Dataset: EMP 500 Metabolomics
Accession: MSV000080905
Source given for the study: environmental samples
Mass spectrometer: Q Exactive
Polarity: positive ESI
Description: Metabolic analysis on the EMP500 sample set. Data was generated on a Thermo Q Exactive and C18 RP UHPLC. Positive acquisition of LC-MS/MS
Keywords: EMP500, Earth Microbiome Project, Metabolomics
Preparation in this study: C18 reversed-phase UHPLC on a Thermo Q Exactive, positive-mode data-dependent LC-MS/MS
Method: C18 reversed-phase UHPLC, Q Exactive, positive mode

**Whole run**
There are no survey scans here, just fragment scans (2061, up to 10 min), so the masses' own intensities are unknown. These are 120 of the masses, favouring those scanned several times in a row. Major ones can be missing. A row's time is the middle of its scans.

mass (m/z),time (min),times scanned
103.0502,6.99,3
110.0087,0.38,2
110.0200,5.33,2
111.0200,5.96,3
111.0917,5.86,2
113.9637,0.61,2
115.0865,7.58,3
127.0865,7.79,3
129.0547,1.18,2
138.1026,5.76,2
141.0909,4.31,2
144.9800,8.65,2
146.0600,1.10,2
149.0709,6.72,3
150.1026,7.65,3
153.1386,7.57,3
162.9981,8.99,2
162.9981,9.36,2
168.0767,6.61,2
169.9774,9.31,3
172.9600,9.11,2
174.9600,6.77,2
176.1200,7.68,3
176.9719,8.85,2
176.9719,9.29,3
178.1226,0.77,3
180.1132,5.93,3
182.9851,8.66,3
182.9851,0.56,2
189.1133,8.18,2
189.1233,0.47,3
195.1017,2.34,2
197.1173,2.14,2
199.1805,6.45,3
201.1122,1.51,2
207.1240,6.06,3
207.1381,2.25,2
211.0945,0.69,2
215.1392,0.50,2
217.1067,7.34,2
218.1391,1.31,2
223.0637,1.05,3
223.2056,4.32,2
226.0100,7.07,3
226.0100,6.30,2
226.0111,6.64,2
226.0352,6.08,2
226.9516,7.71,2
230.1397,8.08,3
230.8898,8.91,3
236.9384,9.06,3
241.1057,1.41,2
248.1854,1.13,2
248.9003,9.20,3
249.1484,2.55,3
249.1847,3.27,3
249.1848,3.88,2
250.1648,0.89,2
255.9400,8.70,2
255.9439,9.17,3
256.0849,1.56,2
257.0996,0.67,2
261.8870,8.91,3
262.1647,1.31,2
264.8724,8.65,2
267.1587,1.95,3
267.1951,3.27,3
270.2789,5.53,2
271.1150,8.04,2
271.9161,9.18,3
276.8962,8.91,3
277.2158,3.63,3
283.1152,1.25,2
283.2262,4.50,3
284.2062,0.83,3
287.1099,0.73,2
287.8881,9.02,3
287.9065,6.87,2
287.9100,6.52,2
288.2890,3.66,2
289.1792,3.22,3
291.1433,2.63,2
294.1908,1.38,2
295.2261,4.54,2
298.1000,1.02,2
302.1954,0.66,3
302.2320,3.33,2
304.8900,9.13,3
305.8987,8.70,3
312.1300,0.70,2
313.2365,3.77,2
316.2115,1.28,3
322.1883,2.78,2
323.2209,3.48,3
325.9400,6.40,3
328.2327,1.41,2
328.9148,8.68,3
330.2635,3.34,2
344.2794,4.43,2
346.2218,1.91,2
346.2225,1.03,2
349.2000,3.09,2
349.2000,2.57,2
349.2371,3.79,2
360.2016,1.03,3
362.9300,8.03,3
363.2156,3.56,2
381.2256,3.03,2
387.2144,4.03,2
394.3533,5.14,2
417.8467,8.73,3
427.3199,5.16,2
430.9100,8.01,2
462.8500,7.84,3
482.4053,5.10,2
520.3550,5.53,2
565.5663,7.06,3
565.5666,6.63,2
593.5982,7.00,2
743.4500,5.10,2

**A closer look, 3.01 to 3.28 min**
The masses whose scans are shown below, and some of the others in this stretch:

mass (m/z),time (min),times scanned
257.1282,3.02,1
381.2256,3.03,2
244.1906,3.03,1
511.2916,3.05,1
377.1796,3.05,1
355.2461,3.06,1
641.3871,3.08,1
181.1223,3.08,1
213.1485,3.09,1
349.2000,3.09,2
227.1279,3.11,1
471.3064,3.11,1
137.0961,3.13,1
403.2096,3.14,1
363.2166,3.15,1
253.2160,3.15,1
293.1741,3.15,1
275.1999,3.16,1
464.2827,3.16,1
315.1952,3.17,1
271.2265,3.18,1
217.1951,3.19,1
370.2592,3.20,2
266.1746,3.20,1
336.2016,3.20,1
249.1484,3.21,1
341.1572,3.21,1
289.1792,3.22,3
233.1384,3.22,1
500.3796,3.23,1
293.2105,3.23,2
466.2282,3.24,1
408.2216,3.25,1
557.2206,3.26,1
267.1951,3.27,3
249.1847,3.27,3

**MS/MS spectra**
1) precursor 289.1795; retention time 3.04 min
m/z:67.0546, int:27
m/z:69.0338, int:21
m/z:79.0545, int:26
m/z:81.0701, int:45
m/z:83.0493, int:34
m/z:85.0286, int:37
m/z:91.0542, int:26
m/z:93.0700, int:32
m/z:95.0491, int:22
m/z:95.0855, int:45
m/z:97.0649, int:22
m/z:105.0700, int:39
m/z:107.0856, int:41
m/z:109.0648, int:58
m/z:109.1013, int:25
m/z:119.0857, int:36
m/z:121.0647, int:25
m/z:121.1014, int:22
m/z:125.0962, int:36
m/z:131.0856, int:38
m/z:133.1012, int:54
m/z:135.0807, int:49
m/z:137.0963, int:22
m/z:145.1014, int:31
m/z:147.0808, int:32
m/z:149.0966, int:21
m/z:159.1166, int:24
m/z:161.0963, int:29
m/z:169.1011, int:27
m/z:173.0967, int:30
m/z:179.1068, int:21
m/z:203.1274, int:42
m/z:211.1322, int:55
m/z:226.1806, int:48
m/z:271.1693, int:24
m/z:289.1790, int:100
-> Composition C18H25O3+; not identified further. (p = 0.99).
Annotated peaks: 67.0546 C5H7+; 69.0338 C4H5O+; 79.0545 C6H7+; 81.0701 C6H9+; 83.0493 C5H7O+; 85.0286 C4H5O2+; 91.0542 C7H7+; 93.0700 C7H9+; 95.0491 C6H7O+; 95.0855 C7H11+; 97.0649 C6H9O+; 105.0700 C8H9+; 107.0856 C8H11+; 109.0648 C7H9O+; 109.1013 C8H13+; 119.0857 C9H11+; 121.0647 C8H9O+; 125.0962 C8H13O+; 131.0856 C10H11+; 133.1012 C10H13+; 135.0807 C9H11O+; 137.0963 C9H13O+; 145.1014 C11H13+; 147.0808 C10H11O+; 149.0966 C10H13O+; 159.1166 C12H15+; 161.0963 C11H13O+; 169.1011 C13H13+; 173.0967 C12H13O+; 179.1068 C11H15O2+; 211.1322 C12H19O3+; 271.1693 C18H23O2+; 289.1790 C18H25O3+ (precursor)

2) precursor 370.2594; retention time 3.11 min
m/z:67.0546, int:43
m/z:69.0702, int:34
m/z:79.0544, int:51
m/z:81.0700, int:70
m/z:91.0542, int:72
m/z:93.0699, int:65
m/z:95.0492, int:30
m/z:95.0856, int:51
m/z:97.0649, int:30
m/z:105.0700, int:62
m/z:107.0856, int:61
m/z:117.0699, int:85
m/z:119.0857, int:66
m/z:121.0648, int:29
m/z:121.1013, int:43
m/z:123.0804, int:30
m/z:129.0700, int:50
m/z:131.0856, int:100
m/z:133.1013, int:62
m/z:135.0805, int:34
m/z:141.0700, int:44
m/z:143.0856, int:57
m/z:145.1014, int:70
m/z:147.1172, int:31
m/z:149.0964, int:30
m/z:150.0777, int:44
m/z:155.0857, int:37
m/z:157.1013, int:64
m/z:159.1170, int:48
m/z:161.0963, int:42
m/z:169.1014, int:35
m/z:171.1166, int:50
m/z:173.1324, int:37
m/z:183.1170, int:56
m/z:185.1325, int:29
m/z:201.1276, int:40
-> Ion C20H36NO5+, likely [M+NH4]+ of C20H32O5; structure open. (p = 0.98).
Annotated peaks: 67.0546 C5H7+; 69.0702 C5H9+; 79.0544 C6H7+; 81.0700 C6H9+; 91.0542 C7H7+; 93.0699 C7H9+; 95.0492 C6H7O+; 95.0856 C7H11+; 97.0649 C6H9O+; 105.0700 C8H9+; 107.0856 C8H11+; 117.0699 C9H9+; 119.0857 C9H11+; 121.0648 C8H9O+; 123.0804 C8H11O+; 129.0700 C10H9+; 131.0856 C10H11+; 133.1013 C10H13+; 135.0805 C9H11O+; 141.0700 C11H9+; 143.0856 C11H11+; 145.1014 C11H13+; 147.1172 C11H15+; 149.0964 C10H13O+; 155.0857 C12H11+; 157.1013 C12H13+; 159.1170 C12H15+; 161.0963 C11H13O+; 169.1014 C13H13+; 171.1166 C13H15+; 173.1324 C13H17+; 183.1170 C14H15+; 185.1325 C14H17+; 201.1276 C14H17O+

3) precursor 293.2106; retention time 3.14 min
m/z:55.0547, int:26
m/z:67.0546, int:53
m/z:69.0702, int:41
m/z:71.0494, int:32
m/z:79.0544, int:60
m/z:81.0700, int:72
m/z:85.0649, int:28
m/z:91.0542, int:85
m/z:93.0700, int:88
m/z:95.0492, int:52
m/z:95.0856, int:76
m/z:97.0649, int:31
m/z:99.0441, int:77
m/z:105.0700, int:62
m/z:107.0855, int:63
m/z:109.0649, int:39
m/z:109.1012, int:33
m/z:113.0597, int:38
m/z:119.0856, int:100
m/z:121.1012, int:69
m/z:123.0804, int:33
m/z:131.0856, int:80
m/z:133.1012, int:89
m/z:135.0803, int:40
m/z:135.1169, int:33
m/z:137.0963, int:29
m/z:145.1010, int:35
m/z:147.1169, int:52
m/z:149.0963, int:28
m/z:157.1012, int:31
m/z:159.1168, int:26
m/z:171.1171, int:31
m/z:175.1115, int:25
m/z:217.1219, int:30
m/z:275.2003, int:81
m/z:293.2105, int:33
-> Composition C18H29O3+; not identified further. (p = 1.00). Class: Fatty Acyls.
Annotated peaks: 55.0547 C4H7+; 67.0546 C5H7+; 69.0702 C5H9+; 71.0494 C4H7O+; 79.0544 C6H7+; 81.0700 C6H9+; 85.0649 C5H9O+; 91.0542 C7H7+; 93.0700 C7H9+; 95.0492 C6H7O+; 95.0856 C7H11+; 97.0649 C6H9O+; 99.0441 C5H7O2+; 105.0700 C8H9+; 107.0855 C8H11+; 109.0649 C7H9O+; 109.1012 C8H13+; 113.0597 C6H9O2+; 119.0856 C9H11+; 123.0804 C8H11O+; 131.0856 C10H11+; 133.1012 C10H13+; 135.0803 C9H11O+; 135.1169 C10H15+; 137.0963 C9H13O+; 145.1010 C11H13+; 147.1169 C11H15+; 149.0963 C10H13O+; 157.1012 C12H13+; 159.1168 C12H15+; 175.1115 C12H15O+; 275.2003 C18H27O2+; 293.2105 C18H29O3+ (precursor)

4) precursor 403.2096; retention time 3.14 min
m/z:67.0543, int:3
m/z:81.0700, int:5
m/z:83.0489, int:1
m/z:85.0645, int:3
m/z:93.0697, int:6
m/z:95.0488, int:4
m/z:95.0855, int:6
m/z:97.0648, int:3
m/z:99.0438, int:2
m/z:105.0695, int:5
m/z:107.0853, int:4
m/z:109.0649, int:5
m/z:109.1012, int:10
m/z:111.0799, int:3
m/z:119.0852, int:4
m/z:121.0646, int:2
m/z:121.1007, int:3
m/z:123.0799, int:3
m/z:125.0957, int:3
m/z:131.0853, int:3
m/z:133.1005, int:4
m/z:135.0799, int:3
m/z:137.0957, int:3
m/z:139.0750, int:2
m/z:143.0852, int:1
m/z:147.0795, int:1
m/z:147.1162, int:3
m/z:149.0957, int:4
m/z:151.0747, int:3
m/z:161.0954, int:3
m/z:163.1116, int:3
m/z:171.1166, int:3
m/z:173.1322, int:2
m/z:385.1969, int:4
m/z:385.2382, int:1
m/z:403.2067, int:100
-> Composition C21H32NaO6+; not identified further. This ion alone may not settle the call. (p = 0.94).
Annotated peaks: 67.0543 C5H7+; 81.0700 C6H9+; 83.0489 C5H7O+; 85.0645 C5H9O+; 93.0697 C7H9+; 95.0488 C6H7O+; 95.0855 C7H11+; 97.0648 C6H9O+; 99.0438 C5H7O2+; 105.0695 C8H9+; 107.0853 C8H11+; 109.0649 C7H9O+; 109.1012 C8H13+; 111.0799 C7H11O+; 119.0852 C9H11+; 121.0646 C8H9O+; 123.0799 C8H11O+; 125.0957 C8H13O+; 131.0853 C10H11+; 133.1005 C10H13+; 135.0799 C9H11O+; 137.0957 C9H13O+; 139.0750 C8H11O2+; 143.0852 C11H11+; 147.1162 C11H15+; 149.0957 C10H13O+; 151.0747 C9H11O2+; 161.0954 C11H13O+; 163.1116 C11H15O+; 171.1166 C13H15+; 173.1322 C13H17+; 385.1969 C21H30NaO5+; 403.2067 C21H32NaO6+ (precursor)

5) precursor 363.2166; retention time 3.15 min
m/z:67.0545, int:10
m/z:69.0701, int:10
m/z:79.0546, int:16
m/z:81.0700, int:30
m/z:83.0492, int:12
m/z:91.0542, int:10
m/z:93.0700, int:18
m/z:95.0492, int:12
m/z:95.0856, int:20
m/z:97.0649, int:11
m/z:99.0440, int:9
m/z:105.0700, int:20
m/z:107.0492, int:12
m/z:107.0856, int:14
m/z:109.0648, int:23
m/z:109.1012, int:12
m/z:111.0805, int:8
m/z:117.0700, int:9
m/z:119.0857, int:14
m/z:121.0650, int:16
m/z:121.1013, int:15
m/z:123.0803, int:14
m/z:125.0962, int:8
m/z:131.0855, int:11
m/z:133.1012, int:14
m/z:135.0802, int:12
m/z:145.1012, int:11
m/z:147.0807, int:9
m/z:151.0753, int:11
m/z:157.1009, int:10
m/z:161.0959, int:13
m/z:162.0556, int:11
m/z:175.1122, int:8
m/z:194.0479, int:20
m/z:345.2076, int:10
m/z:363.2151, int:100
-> Composition C21H31O5+; not identified further. (p = 1.00).
Annotated peaks: 67.0545 C5H7+; 69.0701 C5H9+; 79.0546 C6H7+; 81.0700 C6H9+; 83.0492 C5H7O+; 91.0542 C7H7+; 93.0700 C7H9+; 95.0492 C6H7O+; 95.0856 C7H11+; 97.0649 C6H9O+; 99.0440 C5H7O2+; 105.0700 C8H9+; 107.0492 C7H7O+; 107.0856 C8H11+; 109.0648 C7H9O+; 109.1012 C8H13+; 111.0805 C7H11O+; 117.0700 C9H9+; 119.0857 C9H11+; 121.0650 C8H9O+; 123.0803 C8H11O+; 125.0962 C8H13O+; 131.0855 C10H11+; 133.1012 C10H13+; 135.0802 C9H11O+; 145.1012 C11H13+; 147.0807 C10H11O+; 151.0753 C9H11O2+; 157.1009 C12H13+; 161.0959 C11H13O+; 175.1122 C12H15O+; 345.2076 C21H29O4+; 363.2151 C21H31O5+ (precursor)

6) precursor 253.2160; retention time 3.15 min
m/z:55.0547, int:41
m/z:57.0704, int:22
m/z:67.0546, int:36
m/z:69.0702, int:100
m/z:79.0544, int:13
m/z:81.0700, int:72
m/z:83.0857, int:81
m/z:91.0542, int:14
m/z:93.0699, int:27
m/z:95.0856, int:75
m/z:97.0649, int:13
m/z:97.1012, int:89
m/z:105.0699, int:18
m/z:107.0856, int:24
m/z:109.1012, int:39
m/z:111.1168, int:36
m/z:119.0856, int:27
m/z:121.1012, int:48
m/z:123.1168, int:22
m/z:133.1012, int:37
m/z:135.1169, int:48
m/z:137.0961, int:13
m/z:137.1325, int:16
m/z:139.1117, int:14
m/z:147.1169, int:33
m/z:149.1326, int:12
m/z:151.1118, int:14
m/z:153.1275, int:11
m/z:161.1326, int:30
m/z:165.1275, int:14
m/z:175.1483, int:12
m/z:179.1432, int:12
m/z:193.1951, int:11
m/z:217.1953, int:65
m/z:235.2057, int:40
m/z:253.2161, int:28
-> Composition C16H29O2+; not identified further. (p = 1.00). Class: Fatty Acyls.
Annotated peaks: 55.0547 C4H7+; 57.0704 C4H9+; 67.0546 C5H7+; 69.0702 C5H9+; 79.0544 C6H7+; 81.0700 C6H9+; 83.0857 C6H11+; 91.0542 C7H7+; 93.0699 C7H9+; 95.0856 C7H11+; 97.0649 C6H9O+; 97.1012 C7H13+; 105.0699 C8H9+; 107.0856 C8H11+; 109.1012 C8H13+; 111.1168 C8H15+; 119.0856 C9H11+; 123.1168 C9H15+; 133.1012 C10H13+; 135.1169 C10H15+; 137.0961 C9H13O+; 137.1325 C10H17+; 139.1117 C9H15O+; 149.1326 C11H17+; 151.1118 C10H15O+; 153.1275 C10H17O+; 165.1275 C11H17O+; 175.1483 C13H19+; 179.1432 C12H19O+; 193.1951 C14H25+; 217.1953 C16H25+; 235.2057 C16H27O+; 253.2161 C16H29O2+ (precursor)

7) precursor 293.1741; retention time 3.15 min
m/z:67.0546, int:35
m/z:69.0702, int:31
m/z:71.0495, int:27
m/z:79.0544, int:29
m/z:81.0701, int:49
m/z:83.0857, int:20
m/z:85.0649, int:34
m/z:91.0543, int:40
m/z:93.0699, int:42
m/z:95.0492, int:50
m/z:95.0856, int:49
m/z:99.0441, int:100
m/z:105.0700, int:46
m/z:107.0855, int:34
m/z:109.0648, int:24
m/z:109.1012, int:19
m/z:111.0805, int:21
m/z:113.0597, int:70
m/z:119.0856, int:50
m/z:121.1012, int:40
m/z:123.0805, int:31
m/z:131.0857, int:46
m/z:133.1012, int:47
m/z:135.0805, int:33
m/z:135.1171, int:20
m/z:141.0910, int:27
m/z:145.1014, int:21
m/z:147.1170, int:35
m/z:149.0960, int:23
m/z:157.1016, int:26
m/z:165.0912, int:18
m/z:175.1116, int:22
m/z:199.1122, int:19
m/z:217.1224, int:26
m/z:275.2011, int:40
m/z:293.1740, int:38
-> Composition C17H25O4+; not identified further. (p = 1.00).
Annotated peaks: 67.0546 C5H7+; 69.0702 C5H9+; 71.0495 C4H7O+; 79.0544 C6H7+; 81.0701 C6H9+; 83.0857 C6H11+; 85.0649 C5H9O+; 91.0543 C7H7+; 93.0699 C7H9+; 95.0492 C6H7O+; 95.0856 C7H11+; 99.0441 C5H7O2+; 105.0700 C8H9+; 107.0855 C8H11+; 109.0648 C7H9O+; 109.1012 C8H13+; 111.0805 C7H11O+; 113.0597 C6H9O2+; 119.0856 C9H11+; 123.0805 C8H11O+; 131.0857 C10H11+; 133.1012 C10H13+; 135.0805 C9H11O+; 135.1171 C10H15+; 141.0910 C8H13O2+; 145.1014 C11H13+; 147.1170 C11H15+; 149.0960 C10H13O+; 157.1016 C12H13+; 165.0912 C10H13O2+; 175.1116 C12H15O+; 199.1122 C14H15O+; 217.1224 C14H17O2+; 293.1740 C17H25O4+ (precursor)

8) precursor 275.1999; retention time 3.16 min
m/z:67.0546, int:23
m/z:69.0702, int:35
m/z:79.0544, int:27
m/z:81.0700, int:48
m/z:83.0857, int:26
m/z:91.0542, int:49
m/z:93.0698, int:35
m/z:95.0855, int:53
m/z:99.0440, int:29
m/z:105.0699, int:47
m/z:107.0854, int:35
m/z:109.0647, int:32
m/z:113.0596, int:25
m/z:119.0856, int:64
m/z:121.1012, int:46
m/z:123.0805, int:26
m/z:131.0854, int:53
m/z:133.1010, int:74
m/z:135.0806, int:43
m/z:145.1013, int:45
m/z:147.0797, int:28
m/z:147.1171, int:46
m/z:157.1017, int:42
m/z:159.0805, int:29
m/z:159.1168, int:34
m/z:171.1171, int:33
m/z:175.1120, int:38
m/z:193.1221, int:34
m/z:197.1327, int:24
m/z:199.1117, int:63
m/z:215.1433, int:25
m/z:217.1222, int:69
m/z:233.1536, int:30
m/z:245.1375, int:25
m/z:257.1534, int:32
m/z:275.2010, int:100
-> Composition C18H27O2+; not identified further. (p = 0.99).
Annotated peaks: 67.0546 C5H7+; 69.0702 C5H9+; 79.0544 C6H7+; 81.0700 C6H9+; 83.0857 C6H11+; 91.0542 C7H7+; 93.0698 C7H9+; 95.0855 C7H11+; 99.0440 C5H7O2+; 105.0699 C8H9+; 107.0854 C8H11+; 109.0647 C7H9O+; 113.0596 C6H9O2+; 119.0856 C9H11+; 123.0805 C8H11O+; 131.0854 C10H11+; 133.1010 C10H13+; 135.0806 C9H11O+; 145.1013 C11H13+; 147.0797 C10H11O+; 147.1171 C11H15+; 157.1017 C12H13+; 159.0805 C11H11O+; 159.1168 C12H15+; 171.1171 C13H15+; 175.1120 C12H15O+; 193.1221 C12H17O2+; 197.1327 C15H17+; 215.1433 C15H19O+; 217.1222 C14H17O2+; 233.1536 C15H21O2+; 275.2010 C18H27O2+ (precursor)

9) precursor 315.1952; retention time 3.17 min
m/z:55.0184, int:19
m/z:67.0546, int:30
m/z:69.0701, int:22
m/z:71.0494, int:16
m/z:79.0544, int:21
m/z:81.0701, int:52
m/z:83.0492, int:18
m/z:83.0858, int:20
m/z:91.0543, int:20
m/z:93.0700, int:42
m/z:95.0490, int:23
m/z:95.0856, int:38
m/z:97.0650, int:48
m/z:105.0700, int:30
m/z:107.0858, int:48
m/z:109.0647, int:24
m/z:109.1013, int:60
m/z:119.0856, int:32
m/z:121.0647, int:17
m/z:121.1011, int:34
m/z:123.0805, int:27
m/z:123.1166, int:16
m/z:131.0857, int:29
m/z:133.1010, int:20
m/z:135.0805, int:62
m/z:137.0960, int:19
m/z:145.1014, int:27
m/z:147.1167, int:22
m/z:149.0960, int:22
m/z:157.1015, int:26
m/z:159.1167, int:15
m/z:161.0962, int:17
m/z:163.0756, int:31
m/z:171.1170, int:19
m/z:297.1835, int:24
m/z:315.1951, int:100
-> Composition C20H27O3+; not identified further. (p = 1.00).
Annotated peaks: 55.0184 C3H3O+; 67.0546 C5H7+; 69.0701 C5H9+; 71.0494 C4H7O+; 79.0544 C6H7+; 81.0701 C6H9+; 83.0492 C5H7O+; 83.0858 C6H11+; 91.0543 C7H7+; 93.0700 C7H9+; 95.0490 C6H7O+; 95.0856 C7H11+; 97.0650 C6H9O+; 105.0700 C8H9+; 107.0858 C8H11+; 109.0647 C7H9O+; 109.1013 C8H13+; 119.0856 C9H11+; 121.0647 C8H9O+; 123.0805 C8H11O+; 123.1166 C9H15+; 131.0857 C10H11+; 133.1010 C10H13+; 135.0805 C9H11O+; 137.0960 C9H13O+; 145.1014 C11H13+; 147.1167 C11H15+; 149.0960 C10H13O+; 157.1015 C12H13+; 159.1167 C12H15+; 161.0962 C11H13O+; 163.0756 C10H11O2+; 171.1170 C13H15+; 297.1835 C20H25O2+; 315.1951 C20H27O3+ (precursor)

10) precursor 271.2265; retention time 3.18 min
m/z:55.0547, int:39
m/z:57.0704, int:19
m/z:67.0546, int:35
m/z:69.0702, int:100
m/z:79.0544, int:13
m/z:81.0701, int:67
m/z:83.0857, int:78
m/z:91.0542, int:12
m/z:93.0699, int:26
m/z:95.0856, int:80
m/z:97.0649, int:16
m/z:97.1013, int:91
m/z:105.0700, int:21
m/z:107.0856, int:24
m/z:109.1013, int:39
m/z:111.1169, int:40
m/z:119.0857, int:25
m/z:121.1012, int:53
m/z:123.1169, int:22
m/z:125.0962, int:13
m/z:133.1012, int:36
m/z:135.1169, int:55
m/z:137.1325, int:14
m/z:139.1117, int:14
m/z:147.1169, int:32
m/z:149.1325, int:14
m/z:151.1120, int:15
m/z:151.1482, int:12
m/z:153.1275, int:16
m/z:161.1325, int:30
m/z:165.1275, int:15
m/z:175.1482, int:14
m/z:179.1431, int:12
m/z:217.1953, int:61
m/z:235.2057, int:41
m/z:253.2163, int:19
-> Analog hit: 16-hydroxypalmitic acid | O=C(O)CCCCCCCCCCCCCCCO | [M+H]+ | delta -2.0157 | -H2. Ion C16H31O3+, neutral C16H30O3. Probably two fewer hydrogens (one more ring or double bond); the site is not known. Treat the relationship as a lead only.
Annotated peaks: 55.0547 C4H7+; 57.0704 C4H9+; 67.0546 C5H7+; 69.0702 C5H9+; 79.0544 C6H7+; 81.0701 C6H9+; 83.0857 C6H11+; 91.0542 C7H7+; 93.0699 C7H9+; 95.0856 C7H11+; 97.0649 C6H9O+; 97.1013 C7H13+; 105.0700 C8H9+; 107.0856 C8H11+; 109.1013 C8H13+; 111.1169 C8H15+; 119.0857 C9H11+; 123.1169 C9H15+; 125.0962 C8H13O+; 133.1012 C10H13+; 135.1169 C10H15+; 137.1325 C10H17+; 139.1117 C9H15O+; 147.1169 C11H15+; 149.1325 C11H17+; 153.1275 C10H17O+; 175.1482 C13H19+; 217.1953 C16H25+; 235.2057 C16H27O+; 253.2163 C16H29O2+

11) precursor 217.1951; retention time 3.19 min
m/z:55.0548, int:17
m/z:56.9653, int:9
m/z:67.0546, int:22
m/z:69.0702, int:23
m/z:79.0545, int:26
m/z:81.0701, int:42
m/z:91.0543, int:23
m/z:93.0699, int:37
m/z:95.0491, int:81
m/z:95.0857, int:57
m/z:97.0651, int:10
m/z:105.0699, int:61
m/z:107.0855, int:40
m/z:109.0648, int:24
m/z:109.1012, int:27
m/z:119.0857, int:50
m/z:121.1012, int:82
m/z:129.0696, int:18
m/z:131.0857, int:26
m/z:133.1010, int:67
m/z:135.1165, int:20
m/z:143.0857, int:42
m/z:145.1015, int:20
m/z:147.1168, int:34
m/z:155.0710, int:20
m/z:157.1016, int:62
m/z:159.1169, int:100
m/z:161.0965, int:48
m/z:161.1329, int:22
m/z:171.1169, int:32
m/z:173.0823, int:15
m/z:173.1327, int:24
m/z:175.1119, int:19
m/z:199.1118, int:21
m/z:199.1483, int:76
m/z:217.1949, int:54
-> Composition C16H25+; not identified further. (p = 0.99).
Annotated peaks: 55.0548 C4H7+; 67.0546 C5H7+; 69.0702 C5H9+; 79.0545 C6H7+; 81.0701 C6H9+; 91.0543 C7H7+; 93.0699 C7H9+; 95.0857 C7H11+; 105.0699 C8H9+; 107.0855 C8H11+; 109.1012 C8H13+; 119.0857 C9H11+; 131.0857 C10H11+; 133.1010 C10H13+; 135.1165 C10H15+; 145.1015 C11H13+; 147.1168 C11H15+; 159.1169 C12H15+; 161.1329 C12H17+; 173.1327 C13H17+; 217.1949 C16H25+ (precursor)

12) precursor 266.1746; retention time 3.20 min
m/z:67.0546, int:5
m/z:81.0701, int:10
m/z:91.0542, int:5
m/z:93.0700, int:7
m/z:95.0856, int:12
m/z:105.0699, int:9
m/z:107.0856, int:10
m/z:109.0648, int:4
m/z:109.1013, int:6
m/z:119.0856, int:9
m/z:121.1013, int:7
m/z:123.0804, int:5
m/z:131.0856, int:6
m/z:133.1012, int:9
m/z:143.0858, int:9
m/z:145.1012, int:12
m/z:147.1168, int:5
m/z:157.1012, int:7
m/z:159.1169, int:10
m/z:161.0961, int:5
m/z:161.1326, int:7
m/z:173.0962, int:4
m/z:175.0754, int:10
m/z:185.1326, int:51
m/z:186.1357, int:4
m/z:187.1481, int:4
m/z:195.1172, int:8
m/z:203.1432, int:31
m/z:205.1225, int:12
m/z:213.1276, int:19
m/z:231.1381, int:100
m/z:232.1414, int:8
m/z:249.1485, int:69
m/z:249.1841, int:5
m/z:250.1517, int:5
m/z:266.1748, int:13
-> Ion C15H24NO3+, likely [M+NH4]+ of C15H20O3; structure open. (p = 0.99). Class: Prenol lipids.
Annotated peaks: 67.0546 C5H7+; 81.0701 C6H9+; 91.0542 C7H7+; 93.0700 C7H9+; 95.0856 C7H11+; 105.0699 C8H9+; 107.0856 C8H11+; 109.0648 C7H9O+; 109.1013 C8H13+; 119.0856 C9H11+; 123.0804 C8H11O+; 131.0856 C10H11+; 133.1012 C10H13+; 143.0858 C11H11+; 145.1012 C11H13+; 147.1168 C11H15+; 157.1012 C12H13+; 159.1169 C12H15+; 161.0961 C11H13O+; 161.1326 C12H17+; 173.0962 C12H13O+; 185.1326 C14H17+; 187.1481 C14H19+; 195.1172 C15H15+; 203.1432 C14H19O+; 205.1225 C13H17O2+; 213.1276 C15H17O+; 231.1381 C15H19O2+; 249.1485 C15H21O3+; 266.1748 C15H24NO3+ (precursor)

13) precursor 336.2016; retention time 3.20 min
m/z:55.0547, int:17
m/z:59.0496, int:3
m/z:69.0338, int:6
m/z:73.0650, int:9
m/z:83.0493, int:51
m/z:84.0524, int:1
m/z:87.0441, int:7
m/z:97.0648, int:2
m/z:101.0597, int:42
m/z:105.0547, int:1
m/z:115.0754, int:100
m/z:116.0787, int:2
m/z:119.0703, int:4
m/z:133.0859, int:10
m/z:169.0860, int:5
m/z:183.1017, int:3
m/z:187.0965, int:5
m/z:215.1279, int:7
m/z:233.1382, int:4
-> Ion C15H30NO7+, likely [M+NH4]+ of C15H26O7; structure open. (p = 1.00).
Annotated peaks: 55.0547 C4H7+; 69.0338 C4H5O+; 73.0650 C4H9O+; 83.0493 C5H7O+; 87.0441 C4H7O2+; 101.0597 C5H9O2+; 115.0754 C6H11O2+; 133.0859 C6H13O3+; 169.0860 C9H13O3+; 187.0965 C9H15O4+; 215.1279 C11H19O4+

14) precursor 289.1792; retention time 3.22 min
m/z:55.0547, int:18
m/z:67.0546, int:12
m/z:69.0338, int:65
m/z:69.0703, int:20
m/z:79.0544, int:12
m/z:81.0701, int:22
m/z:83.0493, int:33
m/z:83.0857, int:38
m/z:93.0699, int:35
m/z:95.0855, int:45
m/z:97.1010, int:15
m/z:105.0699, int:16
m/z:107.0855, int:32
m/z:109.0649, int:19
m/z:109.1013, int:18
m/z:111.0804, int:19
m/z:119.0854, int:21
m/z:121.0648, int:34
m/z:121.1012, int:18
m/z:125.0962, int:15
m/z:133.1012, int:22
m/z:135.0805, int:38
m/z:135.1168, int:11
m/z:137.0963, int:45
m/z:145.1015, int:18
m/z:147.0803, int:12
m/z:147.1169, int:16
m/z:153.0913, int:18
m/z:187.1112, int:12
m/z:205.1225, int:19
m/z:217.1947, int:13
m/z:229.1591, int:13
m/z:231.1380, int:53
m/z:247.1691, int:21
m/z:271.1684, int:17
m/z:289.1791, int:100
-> Composition C18H25O3+; not identified further. (p = 0.99).
Annotated peaks: 55.0547 C4H7+; 67.0546 C5H7+; 69.0338 C4H5O+; 69.0703 C5H9+; 79.0544 C6H7+; 81.0701 C6H9+; 83.0493 C5H7O+; 83.0857 C6H11+; 93.0699 C7H9+; 95.0855 C7H11+; 97.1010 C7H13+; 105.0699 C8H9+; 107.0855 C8H11+; 109.0649 C7H9O+; 109.1013 C8H13+; 111.0804 C7H11O+; 119.0854 C9H11+; 121.0648 C8H9O+; 125.0962 C8H13O+; 133.1012 C10H13+; 135.0805 C9H11O+; 135.1168 C10H15+; 137.0963 C9H13O+; 145.1015 C11H13+; 147.0803 C10H11O+; 147.1169 C11H15+; 153.0913 C9H13O2+; 187.1112 C13H15O+; 205.1225 C13H17O2+; 217.1947 C16H25+; 229.1591 C16H21O+; 231.1380 C15H19O2+; 247.1691 C16H23O2+; 271.1684 C18H23O2+; 289.1791 C18H25O3+ (precursor)
Structure candidates for C18H24O3 [M+H]+, most likely first: 9% CC(C=CC1(O)C(C)=C(C2CC2)C(=O)CC1(C)C)=CC=O; 6% CC(=O)C=CC=C(C)C=CC1=C(C)C(=O)C(O)CC1(C)C; 5% Hynapene B, CC1=C(C=CC=CC(=O)O)C2C(C)CC(C)CC2CC1=O; 80% something else

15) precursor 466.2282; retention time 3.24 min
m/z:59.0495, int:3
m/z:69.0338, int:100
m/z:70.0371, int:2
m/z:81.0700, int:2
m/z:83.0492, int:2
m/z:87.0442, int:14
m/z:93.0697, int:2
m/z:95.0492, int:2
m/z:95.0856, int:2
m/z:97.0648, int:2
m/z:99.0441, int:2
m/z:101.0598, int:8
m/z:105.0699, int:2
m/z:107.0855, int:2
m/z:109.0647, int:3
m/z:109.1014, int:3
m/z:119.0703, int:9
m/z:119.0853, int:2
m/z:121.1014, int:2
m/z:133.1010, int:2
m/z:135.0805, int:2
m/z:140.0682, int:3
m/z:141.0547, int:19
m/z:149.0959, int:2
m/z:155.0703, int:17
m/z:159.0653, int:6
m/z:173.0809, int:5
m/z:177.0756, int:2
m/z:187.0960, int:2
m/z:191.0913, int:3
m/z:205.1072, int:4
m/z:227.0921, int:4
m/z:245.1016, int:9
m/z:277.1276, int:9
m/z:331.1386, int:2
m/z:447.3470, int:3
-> Ion C20H36NO11+, likely [M+NH4]+ of C20H32O11; structure open. (p = 0.99). Class: Carboxylic acids and derivatives.
Annotated peaks: 69.0338 C4H5O+; 87.0442 C4H7O2+; 101.0598 C5H9O2+; 119.0703 C5H11O3+; 141.0547 C7H9O3+; 155.0703 C8H11O3+; 159.0653 C7H11O4+; 173.0809 C8H13O4+; 205.1072 C9H17O5+; 245.1016 C11H17O6+; 277.1276 C12H21O7+

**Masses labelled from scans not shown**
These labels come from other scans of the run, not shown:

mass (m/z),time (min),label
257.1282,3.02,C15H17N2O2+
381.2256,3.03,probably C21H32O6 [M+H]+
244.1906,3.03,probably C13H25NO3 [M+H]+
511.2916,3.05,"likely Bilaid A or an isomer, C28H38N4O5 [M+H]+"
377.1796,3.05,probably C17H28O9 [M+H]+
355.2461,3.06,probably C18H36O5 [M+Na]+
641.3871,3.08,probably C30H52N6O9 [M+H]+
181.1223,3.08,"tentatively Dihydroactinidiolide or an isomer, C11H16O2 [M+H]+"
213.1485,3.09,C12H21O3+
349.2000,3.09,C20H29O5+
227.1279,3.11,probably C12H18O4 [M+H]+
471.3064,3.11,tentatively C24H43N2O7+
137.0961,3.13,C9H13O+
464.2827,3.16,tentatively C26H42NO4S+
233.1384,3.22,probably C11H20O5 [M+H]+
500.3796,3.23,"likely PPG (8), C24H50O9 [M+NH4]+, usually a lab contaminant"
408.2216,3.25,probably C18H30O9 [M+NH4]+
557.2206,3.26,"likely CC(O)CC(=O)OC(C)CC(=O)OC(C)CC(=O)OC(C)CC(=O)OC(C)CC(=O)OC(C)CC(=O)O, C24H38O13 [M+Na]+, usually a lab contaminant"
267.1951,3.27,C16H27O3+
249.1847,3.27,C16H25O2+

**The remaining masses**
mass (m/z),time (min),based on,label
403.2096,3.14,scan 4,probably C21H32NaO6+
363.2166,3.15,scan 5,C21H31O5+
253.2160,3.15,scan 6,C16H29O2+
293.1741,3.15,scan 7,C17H25O4+
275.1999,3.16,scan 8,C18H27O2+
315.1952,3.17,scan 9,C20H27O3+
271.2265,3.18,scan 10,probably C16H30O3 [M+H]+
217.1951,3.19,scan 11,C16H25+
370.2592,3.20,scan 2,probably C20H32O5 [M+NH4]+
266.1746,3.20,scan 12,probably C15H20O3 [M+NH4]+
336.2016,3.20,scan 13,probably C15H26O7 [M+NH4]+
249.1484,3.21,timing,probably [M+H]+ of the molecule that gives 266.1746 (C15H20O3)
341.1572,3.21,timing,probably [M+Na]+ of the molecule that gives 336.2016 (C15H26O7)
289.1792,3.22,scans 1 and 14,C18H25O3+
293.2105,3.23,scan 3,C18H29O3+
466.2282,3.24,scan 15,probably C20H32O11 [M+NH4]+

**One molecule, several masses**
- At 3.20 min, 2 masses probably come from one molecule, C15H20O3: 266.1746 [M+NH4]+ and 249.1484 [M+H]+.
- At 3.20 min, 2 masses probably come from one molecule, C15H26O7: 336.2016 [M+NH4]+ and 341.1572 [M+Na]+.